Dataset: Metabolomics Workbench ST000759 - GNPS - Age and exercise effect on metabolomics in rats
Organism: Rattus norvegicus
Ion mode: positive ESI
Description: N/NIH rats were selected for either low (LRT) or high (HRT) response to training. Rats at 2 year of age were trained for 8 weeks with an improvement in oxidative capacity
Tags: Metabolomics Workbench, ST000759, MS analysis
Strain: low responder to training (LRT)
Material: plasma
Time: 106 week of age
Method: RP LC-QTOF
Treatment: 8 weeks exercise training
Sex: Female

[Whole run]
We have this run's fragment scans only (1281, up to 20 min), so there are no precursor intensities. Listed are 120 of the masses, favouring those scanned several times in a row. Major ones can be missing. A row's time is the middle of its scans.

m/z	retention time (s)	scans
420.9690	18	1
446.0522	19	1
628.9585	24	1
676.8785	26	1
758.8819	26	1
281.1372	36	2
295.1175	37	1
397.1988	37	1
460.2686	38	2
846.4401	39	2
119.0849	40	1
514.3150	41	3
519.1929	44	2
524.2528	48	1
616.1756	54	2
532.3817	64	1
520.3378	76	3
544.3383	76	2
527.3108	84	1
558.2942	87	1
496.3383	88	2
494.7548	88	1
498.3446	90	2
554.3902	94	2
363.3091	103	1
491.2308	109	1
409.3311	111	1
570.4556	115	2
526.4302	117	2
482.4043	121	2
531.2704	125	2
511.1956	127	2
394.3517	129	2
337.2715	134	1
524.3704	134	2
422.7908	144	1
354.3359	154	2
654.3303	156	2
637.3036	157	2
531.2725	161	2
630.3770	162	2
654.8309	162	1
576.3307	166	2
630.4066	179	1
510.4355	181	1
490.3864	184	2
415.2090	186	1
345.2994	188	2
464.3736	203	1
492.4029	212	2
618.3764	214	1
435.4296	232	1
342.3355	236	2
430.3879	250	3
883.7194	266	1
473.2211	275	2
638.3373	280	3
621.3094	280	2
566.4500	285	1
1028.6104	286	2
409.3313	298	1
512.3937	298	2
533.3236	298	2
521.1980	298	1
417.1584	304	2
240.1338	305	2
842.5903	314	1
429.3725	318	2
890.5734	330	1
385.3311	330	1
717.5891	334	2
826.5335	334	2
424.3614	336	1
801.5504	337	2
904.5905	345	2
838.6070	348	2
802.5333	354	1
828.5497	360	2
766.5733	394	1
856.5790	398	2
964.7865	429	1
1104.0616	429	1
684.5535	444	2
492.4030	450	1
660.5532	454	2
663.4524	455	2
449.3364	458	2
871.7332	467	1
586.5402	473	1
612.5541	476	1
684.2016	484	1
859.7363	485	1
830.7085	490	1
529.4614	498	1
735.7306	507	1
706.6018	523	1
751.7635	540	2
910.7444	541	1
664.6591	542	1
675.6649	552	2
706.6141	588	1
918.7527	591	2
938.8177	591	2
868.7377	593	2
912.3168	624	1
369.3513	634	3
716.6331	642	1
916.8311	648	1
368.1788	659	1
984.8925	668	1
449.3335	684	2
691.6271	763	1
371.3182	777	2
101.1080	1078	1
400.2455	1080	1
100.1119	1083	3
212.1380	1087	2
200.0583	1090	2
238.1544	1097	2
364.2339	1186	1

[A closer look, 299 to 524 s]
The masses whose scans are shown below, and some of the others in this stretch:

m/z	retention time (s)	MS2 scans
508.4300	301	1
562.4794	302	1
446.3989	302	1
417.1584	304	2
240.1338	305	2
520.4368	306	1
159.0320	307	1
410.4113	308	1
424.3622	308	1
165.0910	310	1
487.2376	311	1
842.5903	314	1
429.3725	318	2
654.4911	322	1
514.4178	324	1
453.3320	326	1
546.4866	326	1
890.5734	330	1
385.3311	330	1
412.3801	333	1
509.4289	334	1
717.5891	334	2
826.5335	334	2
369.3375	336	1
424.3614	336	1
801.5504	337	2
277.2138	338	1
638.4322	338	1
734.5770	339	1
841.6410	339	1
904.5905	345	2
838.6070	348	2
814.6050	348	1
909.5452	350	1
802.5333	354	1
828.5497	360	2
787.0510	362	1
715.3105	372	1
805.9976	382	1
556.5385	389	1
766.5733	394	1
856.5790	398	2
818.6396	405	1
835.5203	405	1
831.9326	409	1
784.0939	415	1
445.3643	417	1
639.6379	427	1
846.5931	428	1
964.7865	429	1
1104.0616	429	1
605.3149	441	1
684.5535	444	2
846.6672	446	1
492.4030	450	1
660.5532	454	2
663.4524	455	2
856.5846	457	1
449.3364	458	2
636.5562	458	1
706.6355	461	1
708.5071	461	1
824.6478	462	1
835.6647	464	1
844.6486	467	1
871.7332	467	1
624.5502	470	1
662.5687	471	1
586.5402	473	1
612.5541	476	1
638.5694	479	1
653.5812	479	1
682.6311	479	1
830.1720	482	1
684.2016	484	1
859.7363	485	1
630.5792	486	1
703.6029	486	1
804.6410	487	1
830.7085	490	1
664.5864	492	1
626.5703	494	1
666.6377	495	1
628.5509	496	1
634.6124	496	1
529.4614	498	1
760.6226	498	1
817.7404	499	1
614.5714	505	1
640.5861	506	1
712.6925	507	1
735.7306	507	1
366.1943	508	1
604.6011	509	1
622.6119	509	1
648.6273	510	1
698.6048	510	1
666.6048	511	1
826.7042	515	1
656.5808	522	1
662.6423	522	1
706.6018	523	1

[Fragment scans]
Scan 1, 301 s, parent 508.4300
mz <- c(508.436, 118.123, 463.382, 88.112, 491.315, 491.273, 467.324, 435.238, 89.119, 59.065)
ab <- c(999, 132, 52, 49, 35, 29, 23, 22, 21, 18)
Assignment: By mass alone: 118.123 C6H16NO+, 88.112 C5H14N+.

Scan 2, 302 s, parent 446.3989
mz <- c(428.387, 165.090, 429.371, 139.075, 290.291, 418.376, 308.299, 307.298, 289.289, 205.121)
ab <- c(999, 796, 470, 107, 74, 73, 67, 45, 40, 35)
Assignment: Best ion formula, uncertain: C29H52NO2+. This ion alone may not settle the call.
Peaks:
- 429.371: C29H49O2+ (loss of NH3)
- 428.387: C29H50NO+ (loss of H2O)
- 307.298: C21H39O+
- 165.090: C10H13O2+
- 139.075: C8H11O2+

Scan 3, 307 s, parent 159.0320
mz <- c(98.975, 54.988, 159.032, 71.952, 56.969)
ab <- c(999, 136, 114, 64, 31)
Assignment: Likely inorganic or metal-containing ion.

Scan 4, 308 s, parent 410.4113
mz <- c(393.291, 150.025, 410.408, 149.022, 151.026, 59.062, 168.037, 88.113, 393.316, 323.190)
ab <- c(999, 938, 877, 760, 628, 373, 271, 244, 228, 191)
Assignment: By mass alone: 88.113 C5H14N+.

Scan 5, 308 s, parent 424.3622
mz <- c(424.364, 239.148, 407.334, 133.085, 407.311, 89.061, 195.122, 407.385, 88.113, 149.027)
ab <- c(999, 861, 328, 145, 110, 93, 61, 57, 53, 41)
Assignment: Tentatively Laureth-5, CCCCCCCCCCCCOCCOCCOCCOCCOCCO or a related isomer (C22H46O6, [M+NH4]+). This scan alone may not settle the call.
Peaks:
- 424.364: C22H50NO6+ precursor
- 239.148: C10H23O6+
- 195.122: C8H19O5+

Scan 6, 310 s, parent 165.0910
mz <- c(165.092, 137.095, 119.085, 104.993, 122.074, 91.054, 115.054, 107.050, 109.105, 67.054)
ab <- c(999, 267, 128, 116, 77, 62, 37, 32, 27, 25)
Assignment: Ion formula C10H13O2+; adduct and structure open. May be an in-source fragment.

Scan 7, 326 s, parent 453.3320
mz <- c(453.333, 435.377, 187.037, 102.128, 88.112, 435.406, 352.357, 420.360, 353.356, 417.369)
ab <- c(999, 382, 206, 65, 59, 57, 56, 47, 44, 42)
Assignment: By mass alone: 102.128 C6H16N+, 88.112 C5H14N+.

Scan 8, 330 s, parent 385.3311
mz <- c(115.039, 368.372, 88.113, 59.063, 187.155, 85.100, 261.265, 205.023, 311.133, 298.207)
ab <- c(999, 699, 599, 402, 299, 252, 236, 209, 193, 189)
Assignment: By mass alone: 115.039 C5H7O3+, 85.100 C6H13+.

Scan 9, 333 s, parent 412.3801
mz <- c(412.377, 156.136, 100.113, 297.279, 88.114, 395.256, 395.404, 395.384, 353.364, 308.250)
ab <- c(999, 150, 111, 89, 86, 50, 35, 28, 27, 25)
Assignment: Best ion formula, uncertain: C25H50NO3+. This scan alone may not settle the call.

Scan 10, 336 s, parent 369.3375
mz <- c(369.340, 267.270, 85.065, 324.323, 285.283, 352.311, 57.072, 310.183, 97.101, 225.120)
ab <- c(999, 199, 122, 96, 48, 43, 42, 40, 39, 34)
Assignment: Precursor loses NH3 to 352.311. By mass alone: 97.101 C7H13+, 85.065 C5H9O+.

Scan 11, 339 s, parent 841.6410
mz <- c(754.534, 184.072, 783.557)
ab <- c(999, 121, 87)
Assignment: Best ion formula, uncertain: C47H90N2O8P+.
Peaks:
- 754.534: C42H77NO8P+ (loss of C5H13N)
- 184.072: C5H15NO4P+

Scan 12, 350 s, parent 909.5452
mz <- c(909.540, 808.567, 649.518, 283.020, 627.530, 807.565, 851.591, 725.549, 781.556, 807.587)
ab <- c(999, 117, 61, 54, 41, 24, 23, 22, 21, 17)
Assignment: Best ion formula, uncertain: C47H83NaO13P+. Likely class: Glycerophospholipids.

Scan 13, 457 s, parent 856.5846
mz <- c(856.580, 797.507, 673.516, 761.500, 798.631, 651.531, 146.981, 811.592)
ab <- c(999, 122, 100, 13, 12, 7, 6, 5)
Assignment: Ion C48H84NNaO8P+, likely [M+Na]+ of C48H84NO8P; structure open. Likely class: Glycerophospholipids.
Peaks:
- 856.580: C48H84NNaO8P+ precursor
- 797.507: C45H75NaO8P+ (loss of C3H9N)
- 146.981: C2H5NaO4P+

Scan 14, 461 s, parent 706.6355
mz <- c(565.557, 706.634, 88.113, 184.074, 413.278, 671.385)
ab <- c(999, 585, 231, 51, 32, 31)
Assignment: By mass alone: 88.113 C5H14N+. Tentative formulas, best first: C44H84NO5+ 0.26.

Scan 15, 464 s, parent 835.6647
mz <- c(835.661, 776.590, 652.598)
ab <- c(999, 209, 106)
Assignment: [M+Na]+ of SM 42:2;O2, C47H93N2O6P.
Peaks:
- 835.661: C47H93N2NaO6P+ precursor
- 776.590: C44H84NNaO6P+ (loss of C3H9N)

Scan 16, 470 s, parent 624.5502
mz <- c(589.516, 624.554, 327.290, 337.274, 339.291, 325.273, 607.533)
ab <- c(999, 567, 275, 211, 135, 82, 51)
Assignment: Best ion formula, uncertain: C38H74NO5+.
Peaks:
- 624.554: C38H74NO5+ precursor
- 607.533: C38H71O5+ (loss of NH3)
- 589.516: C38H69O4+ (loss of H2O + NH3)
- 339.291: C21H39O3+
- 337.274: C21H37O3+
- 327.290: C20H39O3+
- 325.273: C20H37O3+

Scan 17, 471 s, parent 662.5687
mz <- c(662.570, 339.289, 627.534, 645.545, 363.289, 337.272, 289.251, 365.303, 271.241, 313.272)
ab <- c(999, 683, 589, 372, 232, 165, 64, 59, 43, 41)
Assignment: DG 18:1_20:3, C41H72O5, [M+NH4]+; diacylglycerol by its class-specific fragments.
Peaks:
- 662.570: C41H76NO5+ precursor
- 645.545: C41H73O5+ (loss of NH3)
- 627.534: C41H71O4+ (loss of H2O + NH3)
- 365.303: C23H41O3+
- 363.289: C23H39O3+
- 339.289: C21H39O3+
- 337.272: C21H37O3+
- 271.241: C20H31+

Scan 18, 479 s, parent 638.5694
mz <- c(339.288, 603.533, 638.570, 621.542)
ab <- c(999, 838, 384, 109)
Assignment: Ion C39H76NO5+, likely [M+NH4]+ of C39H72O5; structure open. Likely class: Glycerolipids.
Peaks:
- 638.570: C39H76NO5+ precursor
- 621.542: C39H73O5+ (loss of NH3)
- 603.533: C39H71O4+ (loss of H2O + NH3)
- 339.288: C21H39O3+

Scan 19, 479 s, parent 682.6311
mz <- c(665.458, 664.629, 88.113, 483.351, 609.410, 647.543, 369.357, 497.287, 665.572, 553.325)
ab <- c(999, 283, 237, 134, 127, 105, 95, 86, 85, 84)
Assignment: Best ion formula, uncertain: C42H84NO5+.

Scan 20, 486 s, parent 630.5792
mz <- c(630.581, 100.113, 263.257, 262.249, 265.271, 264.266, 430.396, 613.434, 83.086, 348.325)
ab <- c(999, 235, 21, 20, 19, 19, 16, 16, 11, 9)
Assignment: Best ion formula, uncertain: C39H77NNaO3+. This ion alone may not settle the call.

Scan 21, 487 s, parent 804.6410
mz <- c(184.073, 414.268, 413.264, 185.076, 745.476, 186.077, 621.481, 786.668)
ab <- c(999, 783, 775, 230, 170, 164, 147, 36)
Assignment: Lipid: PC 37:0 (C45H90NO8P, [M+H]+). Sum composition; the individual chains are not resolved.
Peaks:
- 413.264: C19H42O7P+
- 184.073: C5H15NO4P+

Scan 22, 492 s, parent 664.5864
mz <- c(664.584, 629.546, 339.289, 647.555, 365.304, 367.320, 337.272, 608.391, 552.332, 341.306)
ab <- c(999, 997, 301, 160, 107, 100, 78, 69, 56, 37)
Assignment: Fragments are those of a diacylglycerol. Mass fits DG 38:3, C41H74O5, as [M+NH4]+.
Peaks:
- 664.584: C41H78NO5+ precursor
- 367.320: C23H43O3+
- 365.304: C23H41O3+
- 339.289: C21H39O3+
- 337.272: C21H37O3+

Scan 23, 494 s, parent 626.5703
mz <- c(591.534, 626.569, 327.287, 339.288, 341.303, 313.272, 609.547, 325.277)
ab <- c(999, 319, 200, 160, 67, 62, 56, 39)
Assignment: The fragments point to diacylglycerol: DG 17:0_18:1, C38H72O5, [M+NH4]+.
Peaks:
- 626.569: C38H76NO5+ precursor
- 609.547: C38H73O5+ (loss of NH3)
- 591.534: C38H71O4+ (loss of H2O + NH3)
- 341.303: C21H41O3+
- 339.288: C21H39O3+

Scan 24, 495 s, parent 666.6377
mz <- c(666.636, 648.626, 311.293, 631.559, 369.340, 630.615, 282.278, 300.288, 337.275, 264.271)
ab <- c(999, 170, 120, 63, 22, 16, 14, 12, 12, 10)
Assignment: A weak lead: Cer 42:1;O3, C42H83NO4, [M+H]+.
Peaks:
- 666.636: C42H84NO4+ precursor
- 648.626: C42H82NO3+ (loss of H2O)
- 630.615: C42H80NO2+ (loss of 2 H2O)
- 337.275: C21H37O3+
- 311.293: C20H39O2+
- 300.288: C18H38NO2+
- 282.278: C18H36NO+

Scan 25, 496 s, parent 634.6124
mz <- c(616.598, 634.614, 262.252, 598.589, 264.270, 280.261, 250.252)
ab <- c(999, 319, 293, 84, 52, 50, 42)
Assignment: Ion formula C41H80NO3+; adduct and structure open. This scan alone may not settle the call.

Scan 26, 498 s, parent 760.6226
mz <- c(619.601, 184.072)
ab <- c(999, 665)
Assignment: Ion formula C43H87NO7P+; adduct and structure open. Likely class: Glycerophospholipids.
Peaks:
- 619.601: C41H79O3+

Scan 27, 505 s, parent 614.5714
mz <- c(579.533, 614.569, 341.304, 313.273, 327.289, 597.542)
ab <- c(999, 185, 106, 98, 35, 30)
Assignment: Best ion formula, uncertain: C37H76NO5+.
Peaks:
- 614.569: C37H76NO5+ precursor
- 579.533: C37H71O4+ (loss of H2O + NH3)
- 341.304: C21H41O3+
- 313.273: C19H37O3+

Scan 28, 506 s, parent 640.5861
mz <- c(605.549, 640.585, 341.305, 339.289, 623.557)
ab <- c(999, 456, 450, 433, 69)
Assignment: [M+NH4]+ of DG 18:0_18:1, C39H74O5 (rule-based lipid annotation). Chain lengths come from the fragments; sn-positions and double-bond positions are open.
Peaks:
- 640.585: C39H78NO5+ precursor
- 623.557: C39H75O5+ (loss of NH3)
- 605.549: C39H73O4+ (loss of H2O + NH3)
- 341.305: C21H41O3+
- 339.289: C21H39O3+

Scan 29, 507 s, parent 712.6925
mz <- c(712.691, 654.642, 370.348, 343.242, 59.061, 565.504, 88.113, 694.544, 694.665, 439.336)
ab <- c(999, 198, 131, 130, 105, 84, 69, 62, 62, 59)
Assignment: By mass alone: 88.113 C5H14N+, 59.061 C2H7N2+.

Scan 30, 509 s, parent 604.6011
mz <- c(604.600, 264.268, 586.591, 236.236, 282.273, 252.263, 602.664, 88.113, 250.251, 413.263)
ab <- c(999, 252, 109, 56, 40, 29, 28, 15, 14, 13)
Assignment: Ion formula C40H78NO2+; adduct and structure open. This scan alone may not settle the call.
Peaks:
- 604.600: C40H78NO2+ precursor
- 586.591: C40H76NO+ (loss of H2O)
- 264.268: C18H34N+
- 236.236: C16H30N+
- 88.113: C5H14N+

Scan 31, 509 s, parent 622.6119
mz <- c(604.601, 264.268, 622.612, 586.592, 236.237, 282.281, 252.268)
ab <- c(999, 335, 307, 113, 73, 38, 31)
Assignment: Level 3: Cer 18:1;O2/22:0 | C40H79NO3 | [M+H]+. Double-bond positions are not determined.
Peaks:
- 622.612: C40H80NO3+ precursor
- 604.601: C40H78NO2+ (loss of H2O)
- 586.592: C40H76NO+ (loss of 2 H2O)
- 264.268: C18H34N+
- 236.237: C16H30N+

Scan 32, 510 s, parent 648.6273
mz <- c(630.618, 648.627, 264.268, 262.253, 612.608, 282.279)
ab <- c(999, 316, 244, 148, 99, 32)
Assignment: Ion formula C42H82NO3+; adduct and structure open. Likely class: Sphingolipids.
Peaks:
- 648.627: C42H82NO3+ precursor
- 630.618: C42H80NO2+ (loss of H2O)
- 612.608: C42H78NO+ (loss of 2 H2O)
- 264.268: C18H34N+
- 262.253: C18H32N+

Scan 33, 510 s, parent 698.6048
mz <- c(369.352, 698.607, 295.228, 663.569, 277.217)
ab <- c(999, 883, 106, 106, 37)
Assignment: Ion C45H80NO4+, likely [M+NH4]+ of C45H76O4; structure open. Likely class: Steroids and steroid derivatives.
Peaks:
- 698.607: C45H80NO4+ precursor
- 663.569: C45H75O3+ (loss of H2O + NH3)
- 369.352: C27H45+
- 295.228: C18H31O3+

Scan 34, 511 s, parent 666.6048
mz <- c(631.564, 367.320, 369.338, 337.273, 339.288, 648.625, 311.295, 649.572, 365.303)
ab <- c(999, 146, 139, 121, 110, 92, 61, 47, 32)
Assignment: Ion C41H80NO5+, likely [M+NH4]+ of C41H76O5; structure open.
Peaks:
- 631.564: C41H75O4+ (loss of H2O + NH3)
- 369.338: C23H45O3+
- 367.320: C23H43O3+
- 339.288: C21H39O3+
- 337.273: C21H37O3+
- 311.295: C20H39O2+

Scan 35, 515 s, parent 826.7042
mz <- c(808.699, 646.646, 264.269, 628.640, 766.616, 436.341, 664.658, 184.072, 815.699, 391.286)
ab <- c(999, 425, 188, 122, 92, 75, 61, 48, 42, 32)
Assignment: Ion C49H96NO8+, likely [M+H]+ of C49H95NO8; structure open. Likely class: Sphingolipids.
Peaks:
- 808.699: C49H94NO7+ (loss of H2O)
- 664.658: C43H86NO3+
- 646.646: C43H84NO2+
- 628.640: C43H82NO+
- 436.341: C26H46NO4+
- 264.269: C18H34N+

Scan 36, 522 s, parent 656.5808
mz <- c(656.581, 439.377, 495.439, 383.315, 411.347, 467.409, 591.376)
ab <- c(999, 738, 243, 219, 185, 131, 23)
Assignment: triacylglycerol; TG 36:0; C39H74O6; [M+NH4]+.
Peaks:
- 656.581: C39H78NO6+ precursor
- 495.439: C31H59O4+
- 467.409: C29H55O4+
- 439.377: C27H51O4+
- 411.347: C25H47O4+
- 383.315: C23H43O4+

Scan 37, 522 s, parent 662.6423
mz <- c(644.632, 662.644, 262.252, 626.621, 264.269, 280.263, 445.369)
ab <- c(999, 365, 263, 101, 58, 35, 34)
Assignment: Ion C43H84NO3+, likely [M+H]+ of C43H83NO3; structure open.
Peaks:
- 662.644: C43H84NO3+ precursor
- 644.632: C43H82NO2+ (loss of H2O)
- 626.621: C43H80NO+ (loss of 2 H2O)
- 264.269: C18H34N+
- 262.252: C18H32N+

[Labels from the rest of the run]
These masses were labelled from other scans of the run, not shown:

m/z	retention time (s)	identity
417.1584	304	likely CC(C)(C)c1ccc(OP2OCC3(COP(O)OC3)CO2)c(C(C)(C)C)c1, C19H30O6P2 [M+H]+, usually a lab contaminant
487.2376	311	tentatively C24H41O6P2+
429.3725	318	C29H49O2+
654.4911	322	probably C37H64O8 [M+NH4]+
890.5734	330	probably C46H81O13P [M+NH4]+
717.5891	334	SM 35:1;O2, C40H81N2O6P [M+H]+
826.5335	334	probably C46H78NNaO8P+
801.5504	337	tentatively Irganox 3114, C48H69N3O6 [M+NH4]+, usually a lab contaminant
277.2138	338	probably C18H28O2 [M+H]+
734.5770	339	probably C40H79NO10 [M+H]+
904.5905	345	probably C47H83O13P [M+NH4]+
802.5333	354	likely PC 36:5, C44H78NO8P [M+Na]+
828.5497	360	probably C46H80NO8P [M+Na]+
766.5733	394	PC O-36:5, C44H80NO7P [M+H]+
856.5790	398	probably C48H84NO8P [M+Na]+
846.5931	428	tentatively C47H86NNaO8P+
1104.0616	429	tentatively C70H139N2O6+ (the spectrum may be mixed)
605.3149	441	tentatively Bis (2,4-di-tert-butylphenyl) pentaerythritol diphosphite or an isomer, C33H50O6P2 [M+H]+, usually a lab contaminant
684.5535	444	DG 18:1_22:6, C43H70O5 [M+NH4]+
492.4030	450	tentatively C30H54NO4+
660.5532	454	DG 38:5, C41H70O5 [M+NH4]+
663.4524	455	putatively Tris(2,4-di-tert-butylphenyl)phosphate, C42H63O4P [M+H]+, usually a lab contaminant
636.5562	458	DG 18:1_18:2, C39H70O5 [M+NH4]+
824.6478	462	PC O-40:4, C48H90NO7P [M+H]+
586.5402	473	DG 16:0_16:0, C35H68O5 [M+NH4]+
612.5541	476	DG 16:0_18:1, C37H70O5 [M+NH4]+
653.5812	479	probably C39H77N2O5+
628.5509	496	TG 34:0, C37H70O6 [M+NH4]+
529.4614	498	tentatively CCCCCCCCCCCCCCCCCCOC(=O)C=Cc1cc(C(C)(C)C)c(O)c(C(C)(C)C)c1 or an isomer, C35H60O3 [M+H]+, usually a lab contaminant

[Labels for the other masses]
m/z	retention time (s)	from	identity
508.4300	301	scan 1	unknown
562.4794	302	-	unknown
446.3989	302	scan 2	tentatively C29H52NO2+
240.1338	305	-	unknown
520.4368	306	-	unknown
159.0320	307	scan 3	probably an inorganic or metal-containing ion
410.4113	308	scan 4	unknown
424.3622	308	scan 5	tentatively Laureth-5 or an isomer, C22H46O6 [M+NH4]+, usually a lab contaminant
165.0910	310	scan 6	probably C10H13O2+
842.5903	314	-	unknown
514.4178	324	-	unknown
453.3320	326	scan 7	unknown
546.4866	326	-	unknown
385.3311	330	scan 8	unknown
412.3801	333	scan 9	tentatively C25H50NO3+
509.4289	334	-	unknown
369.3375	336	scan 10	unknown
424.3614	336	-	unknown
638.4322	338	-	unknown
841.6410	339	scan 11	tentatively C47H90N2O8P+
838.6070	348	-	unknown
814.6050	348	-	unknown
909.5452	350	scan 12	tentatively C47H83NaO13P+
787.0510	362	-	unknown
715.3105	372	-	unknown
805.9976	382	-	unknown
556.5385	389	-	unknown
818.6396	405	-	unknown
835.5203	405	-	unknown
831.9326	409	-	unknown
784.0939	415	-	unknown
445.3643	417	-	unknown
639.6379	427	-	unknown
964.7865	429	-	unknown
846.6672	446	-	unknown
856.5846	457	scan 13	probably C48H84NO8P [M+Na]+
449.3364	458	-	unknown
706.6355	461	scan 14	unknown
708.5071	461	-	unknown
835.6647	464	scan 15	SM 42:2;O2, C47H93N2O6P [M+Na]+
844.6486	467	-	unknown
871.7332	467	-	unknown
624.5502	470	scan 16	tentatively C38H74NO5+
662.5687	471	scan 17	DG 18:1_20:3, C41H72O5 [M+NH4]+
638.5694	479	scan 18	probably C39H72O5 [M+NH4]+
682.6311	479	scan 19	tentatively C42H84NO5+
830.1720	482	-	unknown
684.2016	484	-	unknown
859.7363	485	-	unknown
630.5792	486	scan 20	tentatively C39H77NNaO3+
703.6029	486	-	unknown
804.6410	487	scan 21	PC 37:0, C45H90NO8P [M+H]+
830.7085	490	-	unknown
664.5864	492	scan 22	DG 38:3, C41H74O5 [M+NH4]+
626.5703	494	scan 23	DG 17:0_18:1, C38H72O5 [M+NH4]+
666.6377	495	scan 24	tentatively Cer 42:1;O3, C42H83NO4 [M+H]+
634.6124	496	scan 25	probably C41H80NO3+
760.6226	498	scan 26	C43H87NO7P+
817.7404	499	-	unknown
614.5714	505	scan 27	tentatively C37H76NO5+
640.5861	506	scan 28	DG 18:0_18:1, C39H74O5 [M+NH4]+
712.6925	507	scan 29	unknown
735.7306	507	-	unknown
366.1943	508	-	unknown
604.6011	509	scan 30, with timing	probably [M+H-H2O]+ of the molecule that gives 622.6119 (Cer 18:1;O2/22:0)
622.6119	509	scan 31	Cer 18:1;O2/22:0, C40H79NO3 [M+H]+
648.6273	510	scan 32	C42H82NO3+
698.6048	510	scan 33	probably C45H76O4 [M+NH4]+
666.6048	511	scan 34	probably C41H76O5 [M+NH4]+
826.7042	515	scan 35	probably C49H95NO8 [M+H]+
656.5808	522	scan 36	TG 36:0, C39H74O6 [M+NH4]+
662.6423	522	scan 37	probably C43H83NO3 [M+H]+
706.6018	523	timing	probably [M+2Na-H]+ of the molecule that gives 662.6423 (C43H83NO3)

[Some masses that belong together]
- At 509 s, 2 masses probably come from one molecule, Cer 18:1;O2/22:0 (C40H79NO3): 622.6119 [M+H]+ and 604.6011 [M+H-H2O]+.
- At 522 s, 2 masses probably come from one molecule, C43H83NO3: 662.6423 [M+H]+ and 706.6018 [M+2Na-H]+.